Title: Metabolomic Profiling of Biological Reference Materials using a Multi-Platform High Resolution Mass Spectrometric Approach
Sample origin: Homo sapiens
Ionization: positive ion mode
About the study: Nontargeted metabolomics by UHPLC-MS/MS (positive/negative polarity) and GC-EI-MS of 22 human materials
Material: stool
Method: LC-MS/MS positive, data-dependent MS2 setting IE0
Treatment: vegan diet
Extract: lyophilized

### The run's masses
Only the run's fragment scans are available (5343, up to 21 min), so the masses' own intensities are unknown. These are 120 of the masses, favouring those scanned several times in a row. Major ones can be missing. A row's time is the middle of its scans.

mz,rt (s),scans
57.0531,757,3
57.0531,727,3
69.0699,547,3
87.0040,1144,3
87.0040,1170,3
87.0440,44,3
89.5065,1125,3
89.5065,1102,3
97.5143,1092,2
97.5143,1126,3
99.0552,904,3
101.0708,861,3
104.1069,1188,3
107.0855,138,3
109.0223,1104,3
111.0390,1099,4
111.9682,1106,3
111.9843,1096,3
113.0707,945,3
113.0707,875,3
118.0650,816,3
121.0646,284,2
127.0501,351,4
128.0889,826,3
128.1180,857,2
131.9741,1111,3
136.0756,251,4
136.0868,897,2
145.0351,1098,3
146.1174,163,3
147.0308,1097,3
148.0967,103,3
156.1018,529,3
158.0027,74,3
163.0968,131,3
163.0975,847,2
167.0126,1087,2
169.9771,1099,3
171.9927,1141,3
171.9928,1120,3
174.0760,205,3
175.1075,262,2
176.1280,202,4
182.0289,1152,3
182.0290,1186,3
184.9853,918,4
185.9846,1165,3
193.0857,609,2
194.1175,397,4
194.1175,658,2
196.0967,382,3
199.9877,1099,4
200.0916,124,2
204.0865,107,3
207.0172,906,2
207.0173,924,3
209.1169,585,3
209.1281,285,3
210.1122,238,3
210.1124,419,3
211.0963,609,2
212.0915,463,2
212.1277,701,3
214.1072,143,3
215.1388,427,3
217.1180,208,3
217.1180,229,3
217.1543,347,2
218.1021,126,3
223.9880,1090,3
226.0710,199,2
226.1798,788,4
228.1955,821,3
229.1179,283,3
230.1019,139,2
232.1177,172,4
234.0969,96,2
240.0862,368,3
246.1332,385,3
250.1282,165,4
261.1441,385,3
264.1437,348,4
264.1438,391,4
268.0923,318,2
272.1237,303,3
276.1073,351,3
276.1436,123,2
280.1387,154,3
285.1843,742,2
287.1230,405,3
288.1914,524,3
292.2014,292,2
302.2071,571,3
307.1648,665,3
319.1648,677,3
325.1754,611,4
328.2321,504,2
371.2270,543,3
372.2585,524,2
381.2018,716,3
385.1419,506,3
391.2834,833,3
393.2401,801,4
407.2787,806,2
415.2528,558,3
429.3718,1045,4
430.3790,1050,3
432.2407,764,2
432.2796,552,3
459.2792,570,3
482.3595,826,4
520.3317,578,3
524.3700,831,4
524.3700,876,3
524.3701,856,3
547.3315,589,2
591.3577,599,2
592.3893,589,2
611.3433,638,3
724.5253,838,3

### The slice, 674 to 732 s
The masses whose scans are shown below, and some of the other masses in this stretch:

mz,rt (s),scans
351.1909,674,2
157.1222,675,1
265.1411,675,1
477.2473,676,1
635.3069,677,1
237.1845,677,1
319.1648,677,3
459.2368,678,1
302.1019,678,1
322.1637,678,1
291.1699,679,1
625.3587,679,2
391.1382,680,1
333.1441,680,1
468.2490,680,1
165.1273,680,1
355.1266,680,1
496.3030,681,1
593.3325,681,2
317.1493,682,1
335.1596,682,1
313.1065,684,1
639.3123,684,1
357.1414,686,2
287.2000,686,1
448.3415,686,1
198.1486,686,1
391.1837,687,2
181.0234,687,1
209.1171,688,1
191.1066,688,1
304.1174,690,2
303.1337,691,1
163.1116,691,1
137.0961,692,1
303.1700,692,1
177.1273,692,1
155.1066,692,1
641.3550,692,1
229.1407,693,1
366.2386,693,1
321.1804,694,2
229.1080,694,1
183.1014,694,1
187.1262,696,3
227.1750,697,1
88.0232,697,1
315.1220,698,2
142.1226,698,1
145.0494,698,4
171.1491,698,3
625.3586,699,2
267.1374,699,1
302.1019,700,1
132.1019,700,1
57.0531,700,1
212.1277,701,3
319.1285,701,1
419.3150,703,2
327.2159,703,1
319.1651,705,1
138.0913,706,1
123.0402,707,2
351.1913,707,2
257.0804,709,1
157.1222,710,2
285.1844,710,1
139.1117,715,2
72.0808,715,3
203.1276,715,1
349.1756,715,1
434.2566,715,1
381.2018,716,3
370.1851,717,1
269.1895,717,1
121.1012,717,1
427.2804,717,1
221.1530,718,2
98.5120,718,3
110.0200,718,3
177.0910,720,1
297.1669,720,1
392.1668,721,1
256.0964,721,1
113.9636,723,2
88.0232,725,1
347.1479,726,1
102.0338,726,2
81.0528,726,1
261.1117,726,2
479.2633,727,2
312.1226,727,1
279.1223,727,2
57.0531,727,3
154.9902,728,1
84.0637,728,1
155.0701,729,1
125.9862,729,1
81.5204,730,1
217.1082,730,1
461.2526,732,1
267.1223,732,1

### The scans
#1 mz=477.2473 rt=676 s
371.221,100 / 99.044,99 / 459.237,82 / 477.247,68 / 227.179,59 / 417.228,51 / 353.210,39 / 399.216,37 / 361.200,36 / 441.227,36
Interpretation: C26H37O8+; most likely C26H36O8 as [M+H]+. No structure assigned.
Assigned peaks:
- 99.044: C5H7O2+
- 227.179: C17H23+
- 353.210: C23H29O3+
- 361.200: C21H29O5+
- 371.221: C23H31O4+
- 399.216: C24H31O5+ (C2H6O3 lost)
- 417.228: C24H33O6+ (C2H4O2 lost)
- 441.227: C26H33O6+ (2 H2O lost)
- 459.237: C26H35O7+ (H2O lost)
- 477.247: C26H37O8+ (precursor)

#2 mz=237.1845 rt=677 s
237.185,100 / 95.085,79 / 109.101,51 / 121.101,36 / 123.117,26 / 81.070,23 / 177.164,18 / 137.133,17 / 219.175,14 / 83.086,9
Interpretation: C15H25O2+; most likely C15H24O2 as [M+H]+. No structure assigned.
Assigned peaks:
- 81.070: C6H9+
- 83.086: C6H11+
- 95.085: C7H11+
- 109.101: C8H13+
- 121.101: C9H13+
- 123.117: C9H15+
- 137.133: C10H17+
- 177.164: C13H21+ (C2H4O2 lost)
- 219.175: C15H23O+ (H2O lost)
- 237.185: C15H25O2+ (precursor)

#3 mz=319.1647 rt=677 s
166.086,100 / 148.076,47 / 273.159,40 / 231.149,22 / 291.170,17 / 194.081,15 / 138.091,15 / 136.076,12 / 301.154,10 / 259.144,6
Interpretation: C17H23N2O4+; most likely C17H22N2O4 as [M+H]+. No structure assigned.
Assigned peaks:
- 136.076: C8H10NO+
- 138.091: C8H12NO+
- 148.076: C9H10NO+
- 166.086: C9H12NO2+
- 194.081: C10H12NO3+
- 231.149: C14H19N2O+ (C3H4O3 lost)
- 259.144: C15H19N2O2+ (C2H4O2 lost)
- 273.159: C16H21N2O2+ (CH2O2 lost)
- 291.170: C16H23N2O3+ (CO lost)
- 301.154: C17H21N2O3+ (H2O lost)

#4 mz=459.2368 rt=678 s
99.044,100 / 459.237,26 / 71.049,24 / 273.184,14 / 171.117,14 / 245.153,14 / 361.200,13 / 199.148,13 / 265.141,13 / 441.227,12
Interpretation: Comes out with scan 1, and together they fit one molecule, C26H36O8, as [M+H]+ there and [M+H-H2O]+ here. That would make the ion C26H35O7+.
Assigned peaks:
- 71.049: C4H7O+
- 99.044: C5H7O2+
- 171.117: C13H15+
- 199.148: C15H19+
- 245.153: C16H21O2+
- 273.184: C18H25O2+
- 361.200: C21H29O5+ (C5H6O2 lost)
- 441.227: C26H33O6+ (H2O lost)
- 459.237: C26H35O7+ (precursor)

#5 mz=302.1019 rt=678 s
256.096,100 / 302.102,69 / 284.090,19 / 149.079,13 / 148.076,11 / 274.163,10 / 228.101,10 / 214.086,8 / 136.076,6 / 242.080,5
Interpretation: Composition C16H16NO5+; not identified further.
Assigned peaks:
- 136.076: C8H10NO+
- 148.076: C9H10NO+
- 214.086: C13H12NO2+ (C3H4O3 lost)
- 228.101: C14H14NO2+ (C2H2O3 lost)
- 256.096: C15H14NO3+ (CH2O2 lost)
- 302.102: C16H16NO5+ (precursor)

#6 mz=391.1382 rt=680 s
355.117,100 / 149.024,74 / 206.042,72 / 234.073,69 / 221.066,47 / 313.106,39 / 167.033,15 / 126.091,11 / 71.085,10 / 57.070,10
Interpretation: Ion formula probably C20H23O8+.
Assigned peaks:
- 57.070: C4H9+
- 71.085: C5H11+
- 149.024: C8H5O3+
- 167.033: C8H7O4+
- 221.066: C8H13O7+
- 313.106: C18H17O5+ (C2H6O3 lost)
- 355.117: C20H19O6+ (2 H2O lost)

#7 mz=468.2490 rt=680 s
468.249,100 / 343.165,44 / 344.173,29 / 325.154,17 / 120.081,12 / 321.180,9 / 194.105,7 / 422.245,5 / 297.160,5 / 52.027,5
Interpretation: Level 4: C26H34N3O5+.
Assigned peaks:
- 120.081: C8H10N+
- 194.105: C10H14N2O2+•
- 297.160: C18H21N2O2+
- 321.180: C17H25N2O4+
- 325.154: C19H21N2O3+
- 343.165: C19H23N2O4+
- 344.173: C19H24N2O4+•
- 422.245: C25H32N3O3+ (CH2O2 lost)
- 468.249: C26H34N3O5+ (precursor)

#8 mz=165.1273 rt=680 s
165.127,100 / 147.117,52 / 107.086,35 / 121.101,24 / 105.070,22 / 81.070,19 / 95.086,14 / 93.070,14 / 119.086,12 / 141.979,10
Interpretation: Composition C11H17O+; not identified further. Class: Organooxygen compounds.
Assigned peaks:
- 81.070: C6H9+ (C5H8O lost)
- 93.070: C7H9+ (C4H8O lost)
- 95.086: C7H11+ (C4H6O lost)
- 105.070: C8H9+ (C3H8O lost)
- 107.086: C8H11+ (C3H6O lost)
- 119.086: C9H11+ (C2H6O lost)
- 121.101: C9H13+ (C2H4O lost)
- 147.117: C11H15+ (H2O lost)
- 165.127: C11H17O+ (precursor)

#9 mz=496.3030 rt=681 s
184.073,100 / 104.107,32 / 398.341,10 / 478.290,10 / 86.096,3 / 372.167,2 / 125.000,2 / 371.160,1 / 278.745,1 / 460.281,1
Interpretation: Lipid PC 15:0 (C23H46NO8P, [M+H]+); chains and positions are not fixed.
Assigned peaks:
- 104.107: C5H14NO+
- 184.073: C5H15NO4P+

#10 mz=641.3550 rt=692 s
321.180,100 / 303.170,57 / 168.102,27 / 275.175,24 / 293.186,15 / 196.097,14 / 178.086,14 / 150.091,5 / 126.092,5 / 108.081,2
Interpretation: Ion formula probably C34H49N4O8+. Another ion of the same compound would help confirm this.
Assigned peaks:
- 126.092: C7H12NO+
- 150.091: C9H12NO+
- 168.102: C9H14NO2+
- 178.086: C10H12NO2+
- 196.097: C10H14NO3+
- 275.175: C16H23N2O2+
- 293.186: C16H25N2O3+
- 303.170: C17H23N2O3+
- 321.180: C17H25N2O4+

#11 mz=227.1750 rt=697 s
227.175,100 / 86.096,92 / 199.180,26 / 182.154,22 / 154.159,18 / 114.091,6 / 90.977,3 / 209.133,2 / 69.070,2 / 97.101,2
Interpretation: [M+H]+ of C12H22N2O2; a weak lead is Cyclo(L-leucyl-leucyl), CC(C)CC1NC(=O)C(CC(C)C)NC1=O or something close to it.
Assigned peaks:
- 86.096: C5H12N+
- 114.091: C6H12NO+
- 154.159: C10H20N+ (C2H3NO2 lost)
- 182.154: C11H20NO+ (CH3NO lost)
- 199.180: C11H23N2O+ (CO lost)
- 227.175: C12H23N2O2+ (precursor)

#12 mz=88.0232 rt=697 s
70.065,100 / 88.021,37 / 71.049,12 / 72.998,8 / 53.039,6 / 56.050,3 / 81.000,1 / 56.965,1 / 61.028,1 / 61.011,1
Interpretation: Not annotated.

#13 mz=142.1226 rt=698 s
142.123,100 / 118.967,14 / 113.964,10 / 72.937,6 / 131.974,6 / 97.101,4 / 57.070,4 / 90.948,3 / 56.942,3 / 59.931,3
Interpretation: Ion formula probably C8H16NO+.

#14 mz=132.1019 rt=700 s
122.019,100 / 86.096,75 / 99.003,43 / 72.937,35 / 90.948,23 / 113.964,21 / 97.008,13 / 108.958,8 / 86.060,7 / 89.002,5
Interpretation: C6H14NO2+; most likely C6H13NO2 as [M+H]+. No structure assigned. Much of the strong signal is not assigned to this ion.

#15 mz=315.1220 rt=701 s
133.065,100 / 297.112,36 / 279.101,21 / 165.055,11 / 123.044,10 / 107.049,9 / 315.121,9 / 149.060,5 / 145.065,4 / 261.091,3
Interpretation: C18H19O5+; most likely C18H18O5 as [M+H]+. No structure assigned.
Assigned peaks:
- 107.049: C7H7O+
- 123.044: C7H7O2+
- 133.065: C9H9O+
- 145.065: C10H9O+
- 149.060: C9H9O2+
- 165.055: C9H9O3+
- 279.101: C18H15O3+ (2 H2O lost)
- 297.112: C18H17O4+ (H2O lost)
- 315.121: C18H19O5+ (precursor)
Possible structures for C18H18O5 [M+H]+ (probability):
- 5-Hydroxyenterolactone, O=C1OCC(Cc2cccc(O)c2)C1Cc1cc(O)cc(O)c1 26%
- 4'-Hydroxyenterolactone, O=C1OCC(Cc2ccc(O)c(O)c2)C1Cc1cccc(O)c1 10%
- 4-Hydroxyenterolactone, O=C1OCC(Cc2cccc(O)c2)C1Cc1ccc(O)c(O)c1 8%
- 6'-Hydroxyenterolactone, O=C1OCC(Cc2cc(O)ccc2O)C1Cc1cccc(O)c1 4%
- 6-Hydroxyenterolactone, O=C1OCC(Cc2cccc(O)c2)C1Cc1cc(O)ccc1O 4%
- something else 48%

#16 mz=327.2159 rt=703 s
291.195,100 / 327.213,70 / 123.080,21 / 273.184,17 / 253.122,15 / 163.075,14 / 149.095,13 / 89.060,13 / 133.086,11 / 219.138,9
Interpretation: Tentative formulas, best first: C18H31O5+, score 0.60. Assuming C18H31O5+: fragment formulas: 291.195 C18H27O3+, 273.184 C18H25O2+, 163.075 C10H11O2+, 149.095 C10H13O+, 123.080 C8H11O+. Losses from the precursor: 2 H2O to 291.195, 3 H2O to 273.184.

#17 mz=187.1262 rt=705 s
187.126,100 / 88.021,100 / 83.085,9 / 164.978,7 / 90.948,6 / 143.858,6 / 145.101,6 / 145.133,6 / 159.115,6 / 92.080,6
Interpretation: C9H19N2S+; most likely C9H18N2S as [M+H]+. No structure assigned.
Assigned peaks:
- 83.085: C6H11+
- 88.021: C3H6NS+ (C6H13N lost)
- 187.126: C9H19N2S+ (precursor)
Possible structures for C9H18N2S [M+H]+ (probability):
- CSCC(N)=NC1CCCCC1 (in silico) 5%
- 3-butyl-2,3,6,7-tetrahydro-1,4-thiazepin-5-amine, CCCCC1CSCCC(N)=N1 4%
- N,4-diethyl-4-methyl-1,3-thiazinan-2-imine, CCN=C1NC(C)(CC)CCS1 4%
- something else 87%

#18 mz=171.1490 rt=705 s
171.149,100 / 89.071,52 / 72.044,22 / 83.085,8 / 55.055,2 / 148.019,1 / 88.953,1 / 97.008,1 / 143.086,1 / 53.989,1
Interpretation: C9H19N2O+; most likely C9H18N2O as [M+H]+. No structure assigned.
Assigned peaks:
- 72.044: C3H6NO+ (C6H13N lost)
- 83.085: C6H11+ (C3H8N2O lost)
- 89.071: C3H9N2O+ (C6H10 lost)
- 171.149: C9H19N2O+ (precursor)
Possible structures for C9H18N2O [M+H]+ (probability):
- 3-Cyclohexyl-1,1-dimethylurea, CN(C)C(=O)NC1CCCCC1 28%
- something else 72%

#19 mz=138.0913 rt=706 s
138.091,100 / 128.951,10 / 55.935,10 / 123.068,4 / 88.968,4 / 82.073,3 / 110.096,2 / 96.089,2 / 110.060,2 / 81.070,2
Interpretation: C8H12NO+; most likely C8H11NO as [M+H]+. No structure assigned.

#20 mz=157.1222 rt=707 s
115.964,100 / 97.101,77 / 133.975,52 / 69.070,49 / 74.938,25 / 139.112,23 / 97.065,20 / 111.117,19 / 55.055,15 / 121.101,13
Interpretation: C9H17O2+; most likely C9H16O2 as [M+H]+. No structure assigned.
Assigned peaks:
- 55.055: C4H7+
- 69.070: C5H9+ (C4H8O2 lost)
- 97.065: C6H9O+ (C3H8O lost)
- 97.101: C7H13+ (C2H4O2 lost)
- 111.117: C8H15+ (CH2O2 lost)
- 121.101: C9H13+ (2 H2O lost)
- 139.112: C9H15O+ (H2O lost)
Possible structures for C9H16O2 [M+H]+ (probability):
- Delta-nonalactone, CCCCC1CCCC(=O)O1 10%
- Allyl hexanoate, C=CCOC(=O)CCCCC 8%
- Hept-trans-2-en-1-yl acetate, CCCCC=CCOC(C)=O 6%
- 8-ethyloxocan-2-one, CCC1CCCCCC(=O)O1 6%
- -Nonanolactone, CCCCCC1CCC(=O)O1 5%
- something else 65%

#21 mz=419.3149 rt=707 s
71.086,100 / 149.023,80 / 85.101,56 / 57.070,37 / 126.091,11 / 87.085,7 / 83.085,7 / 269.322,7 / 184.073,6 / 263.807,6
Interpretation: C26H43O4+; most likely C26H42O4 as [M+H]+. No structure assigned. Class: Benzene and substituted derivatives.
Assigned peaks:
- 57.070: C4H9+
- 71.086: C5H11+
- 83.085: C6H11+
- 85.101: C6H13+
- 149.023: C8H5O3+

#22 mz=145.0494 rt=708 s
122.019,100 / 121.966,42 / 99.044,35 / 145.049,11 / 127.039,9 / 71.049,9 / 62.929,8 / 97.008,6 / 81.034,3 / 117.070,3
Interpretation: Composition C6H9O4+; not identified further. Possibly formed in the source. Much of the strong signal is not assigned to this ion.

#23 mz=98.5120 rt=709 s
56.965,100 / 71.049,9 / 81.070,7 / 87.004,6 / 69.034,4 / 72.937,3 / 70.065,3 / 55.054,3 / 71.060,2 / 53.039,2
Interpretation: Unassigned.

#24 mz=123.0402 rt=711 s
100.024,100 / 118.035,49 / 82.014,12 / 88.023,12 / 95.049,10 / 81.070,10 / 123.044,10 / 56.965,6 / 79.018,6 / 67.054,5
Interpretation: Probably not a sample metabolite as such: magnesium adduct ion, MgC4H7N2O+.

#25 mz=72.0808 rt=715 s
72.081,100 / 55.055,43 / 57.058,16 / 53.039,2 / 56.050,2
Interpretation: Composition C4H10N+; not identified further. Possibly formed in the source.
Assigned peaks:
- 55.055: C4H7+ (NH3 lost)
- 72.081: C4H10N+ (precursor)

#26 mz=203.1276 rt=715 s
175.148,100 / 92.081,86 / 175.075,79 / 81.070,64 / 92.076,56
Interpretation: Ion formula probably C10H19O4+. This scan alone may not settle the call.

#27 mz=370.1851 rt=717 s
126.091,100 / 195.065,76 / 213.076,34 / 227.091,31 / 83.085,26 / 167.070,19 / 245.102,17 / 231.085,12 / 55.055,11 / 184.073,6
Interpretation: Tentative formulas, best first: C18H28NO7+, score 0.66. Assuming C18H28NO7+: assigned ions: 245.102 C11H17O6+, 231.085 C10H15O6+, 227.091 C11H15O5+, 213.076 C10H13O5+, 195.065 C10H11O4+, 167.070 C9H11O3+, 83.085 C6H11+, 55.055 C4H7+.

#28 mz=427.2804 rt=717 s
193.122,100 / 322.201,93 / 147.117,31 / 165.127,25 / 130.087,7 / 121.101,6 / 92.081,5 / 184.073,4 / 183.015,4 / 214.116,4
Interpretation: C22H39N2O6+; most likely C22H35NO6 as [M+NH4]+. No structure assigned.
Assigned peaks:
- 121.101: C9H13+
- 130.087: C6H12NO2+
- 147.117: C11H15+
- 165.127: C11H17O+
- 193.122: C12H17O2+
- 322.201: C18H28NO4+

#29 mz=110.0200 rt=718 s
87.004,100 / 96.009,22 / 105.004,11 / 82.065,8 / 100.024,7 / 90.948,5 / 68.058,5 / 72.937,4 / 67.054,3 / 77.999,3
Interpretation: Likely inorganic or metal-containing ion.

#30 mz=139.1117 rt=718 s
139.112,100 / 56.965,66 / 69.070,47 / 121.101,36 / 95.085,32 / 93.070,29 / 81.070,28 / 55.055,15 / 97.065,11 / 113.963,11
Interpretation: Comes out with scan 20, and together they fit one molecule, C9H16O2, as [M+H]+ there and [M+H-H2O]+ here. The ion is then C9H15O+.
Assigned peaks:
- 55.055: C4H7+ (C5H8O lost)
- 69.070: C5H9+ (C4H6O lost)
- 81.070: C6H9+ (C3H6O lost)
- 93.070: C7H9+ (C2H6O lost)
- 95.085: C7H11+ (C2H4O lost)
- 97.065: C6H9O+ (C3H6 lost)
- 121.101: C9H13+ (H2O lost)
- 139.112: C9H15O+ (precursor)
Possible structures (probability):
- Trans,cis-2,6-Nonadienal, CCC=CCCC=CC=O as [M+H]+ 10%
- 4-Hydroxynonenal, CCCCCC(O)C=CC=O as [M+H-H2O]+ 5%
- 2-prop-2-enylcyclohexan-1-one, C=CCC1CCCCC1=O as [M+H]+ 3%
- something else 82%

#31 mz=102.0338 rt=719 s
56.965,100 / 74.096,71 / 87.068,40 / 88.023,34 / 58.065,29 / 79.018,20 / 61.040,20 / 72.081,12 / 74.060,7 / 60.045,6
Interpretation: Not annotated.

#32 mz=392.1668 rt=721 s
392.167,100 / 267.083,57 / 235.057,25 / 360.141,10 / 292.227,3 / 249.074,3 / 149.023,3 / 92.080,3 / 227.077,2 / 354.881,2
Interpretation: Tentative formulas, best first: C18H27NNaO7+, score 0.22. Losses from the precursor: CH4O to 360.141.

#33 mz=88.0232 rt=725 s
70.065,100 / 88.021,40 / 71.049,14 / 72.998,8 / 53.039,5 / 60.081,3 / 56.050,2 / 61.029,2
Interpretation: Not annotated.

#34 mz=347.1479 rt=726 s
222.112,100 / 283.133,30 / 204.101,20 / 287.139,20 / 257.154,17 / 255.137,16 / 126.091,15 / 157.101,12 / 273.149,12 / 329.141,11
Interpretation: Losses from the precursor: CH2O2 + H2O to 283.133, C2H2O3 to 273.149. Small ions: 157.101 C12H13+, 126.091 C7H12NO+.

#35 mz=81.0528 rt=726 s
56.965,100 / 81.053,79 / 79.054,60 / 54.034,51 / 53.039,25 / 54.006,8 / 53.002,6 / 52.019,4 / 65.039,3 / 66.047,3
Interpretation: Not annotated.

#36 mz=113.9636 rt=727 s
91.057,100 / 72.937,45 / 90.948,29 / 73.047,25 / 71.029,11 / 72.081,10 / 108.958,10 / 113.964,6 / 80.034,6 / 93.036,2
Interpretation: Probably not a sample metabolite as such: iron adduct ion, FeC2H4NO+. This scan alone may not settle the call.

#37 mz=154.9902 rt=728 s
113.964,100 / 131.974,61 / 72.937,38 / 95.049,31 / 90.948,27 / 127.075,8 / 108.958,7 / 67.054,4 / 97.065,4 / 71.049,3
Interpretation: Likely inorganic or metal-containing ion.

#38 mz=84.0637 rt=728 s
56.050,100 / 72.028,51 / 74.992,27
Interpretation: Ion formula probably C4H7N2+. What was isolated is the M+1 isotope of that ion.

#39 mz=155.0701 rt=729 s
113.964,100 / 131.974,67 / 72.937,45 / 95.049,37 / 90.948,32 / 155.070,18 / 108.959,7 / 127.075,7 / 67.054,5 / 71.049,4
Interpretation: Composition C8H11O3+; not identified further. Much of the strong signal is not assigned to this ion.

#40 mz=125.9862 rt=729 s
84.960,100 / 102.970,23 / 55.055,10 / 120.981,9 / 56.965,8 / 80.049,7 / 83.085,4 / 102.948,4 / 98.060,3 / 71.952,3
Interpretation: Probably not a sample metabolite as such: calcium adduct ion, CaC3H4NO2+.

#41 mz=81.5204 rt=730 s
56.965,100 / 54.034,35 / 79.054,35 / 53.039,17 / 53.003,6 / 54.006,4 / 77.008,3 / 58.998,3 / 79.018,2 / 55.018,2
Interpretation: Unknown.

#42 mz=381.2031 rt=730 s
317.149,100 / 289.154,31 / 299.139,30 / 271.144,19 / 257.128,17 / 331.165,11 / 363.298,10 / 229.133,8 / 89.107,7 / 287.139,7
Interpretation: Small ions: 89.107 C4H13N2+.

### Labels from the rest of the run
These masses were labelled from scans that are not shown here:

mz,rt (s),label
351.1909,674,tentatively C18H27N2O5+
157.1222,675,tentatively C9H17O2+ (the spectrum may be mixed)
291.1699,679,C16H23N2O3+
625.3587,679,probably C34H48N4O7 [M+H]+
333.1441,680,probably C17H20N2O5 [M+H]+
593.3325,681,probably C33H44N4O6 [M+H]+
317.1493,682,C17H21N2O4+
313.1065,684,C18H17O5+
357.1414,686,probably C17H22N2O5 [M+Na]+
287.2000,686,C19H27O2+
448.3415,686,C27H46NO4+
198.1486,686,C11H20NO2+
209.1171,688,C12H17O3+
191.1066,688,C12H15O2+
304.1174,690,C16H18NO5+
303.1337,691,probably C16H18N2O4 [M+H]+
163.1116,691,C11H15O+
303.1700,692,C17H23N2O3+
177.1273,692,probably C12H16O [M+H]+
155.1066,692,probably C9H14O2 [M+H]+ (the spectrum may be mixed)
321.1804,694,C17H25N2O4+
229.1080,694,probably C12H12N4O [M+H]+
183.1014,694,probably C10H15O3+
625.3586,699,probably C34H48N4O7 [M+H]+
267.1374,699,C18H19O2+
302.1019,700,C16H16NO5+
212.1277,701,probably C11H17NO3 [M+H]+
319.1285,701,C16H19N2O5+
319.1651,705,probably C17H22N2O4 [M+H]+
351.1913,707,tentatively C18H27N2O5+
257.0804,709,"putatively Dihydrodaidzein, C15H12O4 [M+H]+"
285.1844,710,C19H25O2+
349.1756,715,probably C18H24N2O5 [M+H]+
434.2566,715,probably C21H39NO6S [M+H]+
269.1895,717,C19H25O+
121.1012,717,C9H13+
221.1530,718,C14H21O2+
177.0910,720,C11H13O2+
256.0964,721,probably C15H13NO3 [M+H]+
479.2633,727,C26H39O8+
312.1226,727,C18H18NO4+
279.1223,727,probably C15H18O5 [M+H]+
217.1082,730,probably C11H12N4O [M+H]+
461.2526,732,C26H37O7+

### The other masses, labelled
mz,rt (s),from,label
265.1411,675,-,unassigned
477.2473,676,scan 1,probably C26H36O8 [M+H]+
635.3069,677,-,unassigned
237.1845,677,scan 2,probably C15H24O2 [M+H]+
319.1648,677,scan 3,probably C17H22N2O4 [M+H]+
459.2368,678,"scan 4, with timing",probably [M+H-H2O]+ of the molecule that gives 477.2473 (C26H36O8)
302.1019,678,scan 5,C16H16NO5+
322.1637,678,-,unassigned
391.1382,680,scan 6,tentatively C20H23O8+
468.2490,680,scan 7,C26H34N3O5+
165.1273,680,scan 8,C11H17O+
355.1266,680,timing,probably [M+Na]+ of the molecule that gives 333.1441 (C17H20N2O5)
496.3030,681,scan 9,"PC 15:0, C23H46NO8P [M+H]+"
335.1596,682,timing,probably [M+H]+ of the molecule that gives 357.1414 (C17H22N2O5)
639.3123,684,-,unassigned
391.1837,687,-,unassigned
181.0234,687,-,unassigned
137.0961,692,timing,probably [M+H-H2O]+ of the molecule that gives 155.1066 (C9H14O2)
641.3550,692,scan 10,tentatively C34H49N4O8+
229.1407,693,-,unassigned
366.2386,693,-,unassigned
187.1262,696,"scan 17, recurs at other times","probably C9H18N2S [M+H]+ (perhaps background, or a peak's tail)"
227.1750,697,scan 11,"tentatively Cyclo(L-leucyl-leucyl) or an isomer, C12H22N2O2 [M+H]+"
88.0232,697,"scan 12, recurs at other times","unassigned (perhaps background, or a peak's tail)"
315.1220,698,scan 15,probably C18H18O5 [M+H]+
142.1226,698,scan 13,tentatively C8H16NO+
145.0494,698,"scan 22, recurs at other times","probably C6H9O4+ (the spectrum may be mixed) (perhaps background, or a peak's tail)"
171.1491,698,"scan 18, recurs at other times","probably C9H18N2O [M+H]+ (perhaps background, or a peak's tail)"
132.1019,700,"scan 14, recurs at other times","probably C6H13NO2 [M+H]+ (the spectrum may be mixed) (perhaps background, or a peak's tail)"
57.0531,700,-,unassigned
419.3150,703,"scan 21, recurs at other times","probably C26H42O4 [M+H]+ (perhaps background, or a peak's tail)"
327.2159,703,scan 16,unassigned
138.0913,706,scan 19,probably C8H11NO [M+H]+
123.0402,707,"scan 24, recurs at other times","probably a magnesium adduct ion (perhaps background, or a peak's tail)"
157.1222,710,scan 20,probably C9H16O2 [M+H]+
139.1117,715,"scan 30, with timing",probably [M+H-H2O]+ of the molecule that gives 157.1222 (C9H16O2)
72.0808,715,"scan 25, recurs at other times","C4H10N+ (perhaps background, or a peak's tail)"
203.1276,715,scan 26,tentatively C10H19O4+
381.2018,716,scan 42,unassigned
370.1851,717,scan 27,unassigned
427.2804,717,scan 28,probably C22H35NO6 [M+NH4]+
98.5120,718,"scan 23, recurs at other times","unassigned (perhaps background, or a peak's tail)"
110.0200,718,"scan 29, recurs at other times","probably an inorganic or metal-containing ion (perhaps background, or a peak's tail)"
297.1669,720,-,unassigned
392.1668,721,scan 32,unassigned
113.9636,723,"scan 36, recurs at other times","probably an iron adduct ion (perhaps background, or a peak's tail)"
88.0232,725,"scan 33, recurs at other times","unassigned (perhaps background, or a peak's tail)"
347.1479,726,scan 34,unassigned
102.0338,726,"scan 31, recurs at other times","unassigned (perhaps background, or a peak's tail)"
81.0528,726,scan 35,unassigned
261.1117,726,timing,probably [M+H-H2O]+ of the molecule that gives 279.1223 (C15H18O5)
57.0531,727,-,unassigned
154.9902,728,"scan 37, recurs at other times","probably an inorganic or metal-containing ion (perhaps background, or a peak's tail)"
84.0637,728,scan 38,perhaps an isotope peak of C4H7N2+
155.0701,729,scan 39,probably C8H11O3+ (the spectrum may be mixed)
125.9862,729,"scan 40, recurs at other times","probably a calcium adduct ion (perhaps background, or a peak's tail)"
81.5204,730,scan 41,unassigned
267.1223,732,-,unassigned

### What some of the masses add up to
- At 676 s, 2 masses probably come from one molecule, C26H36O8: 477.2473 [M+H]+ and 459.2368 [M+H-H2O]+.
- At 680 s, 2 masses probably come from one molecule, C17H20N2O5: 333.1441 [M+H]+ and 355.1266 [M+Na]+.
- At 686 s, 2 masses probably come from one molecule, C17H22N2O5: 357.1414 [M+Na]+ and 335.1596 [M+H]+.
- At 692 s, 2 masses probably come from one molecule, C9H14O2: 155.1066 [M+H]+ and 137.0961 [M+H-H2O]+.
- At 710 s, 2 masses probably come from one molecule, C9H16O2: 157.1222 [M+H]+ and 139.1117 [M+H-H2O]+.
- At 727 s, 2 masses probably come from one molecule, C15H18O5: 279.1223 [M+H]+ and 261.1117 [M+H-H2O]+.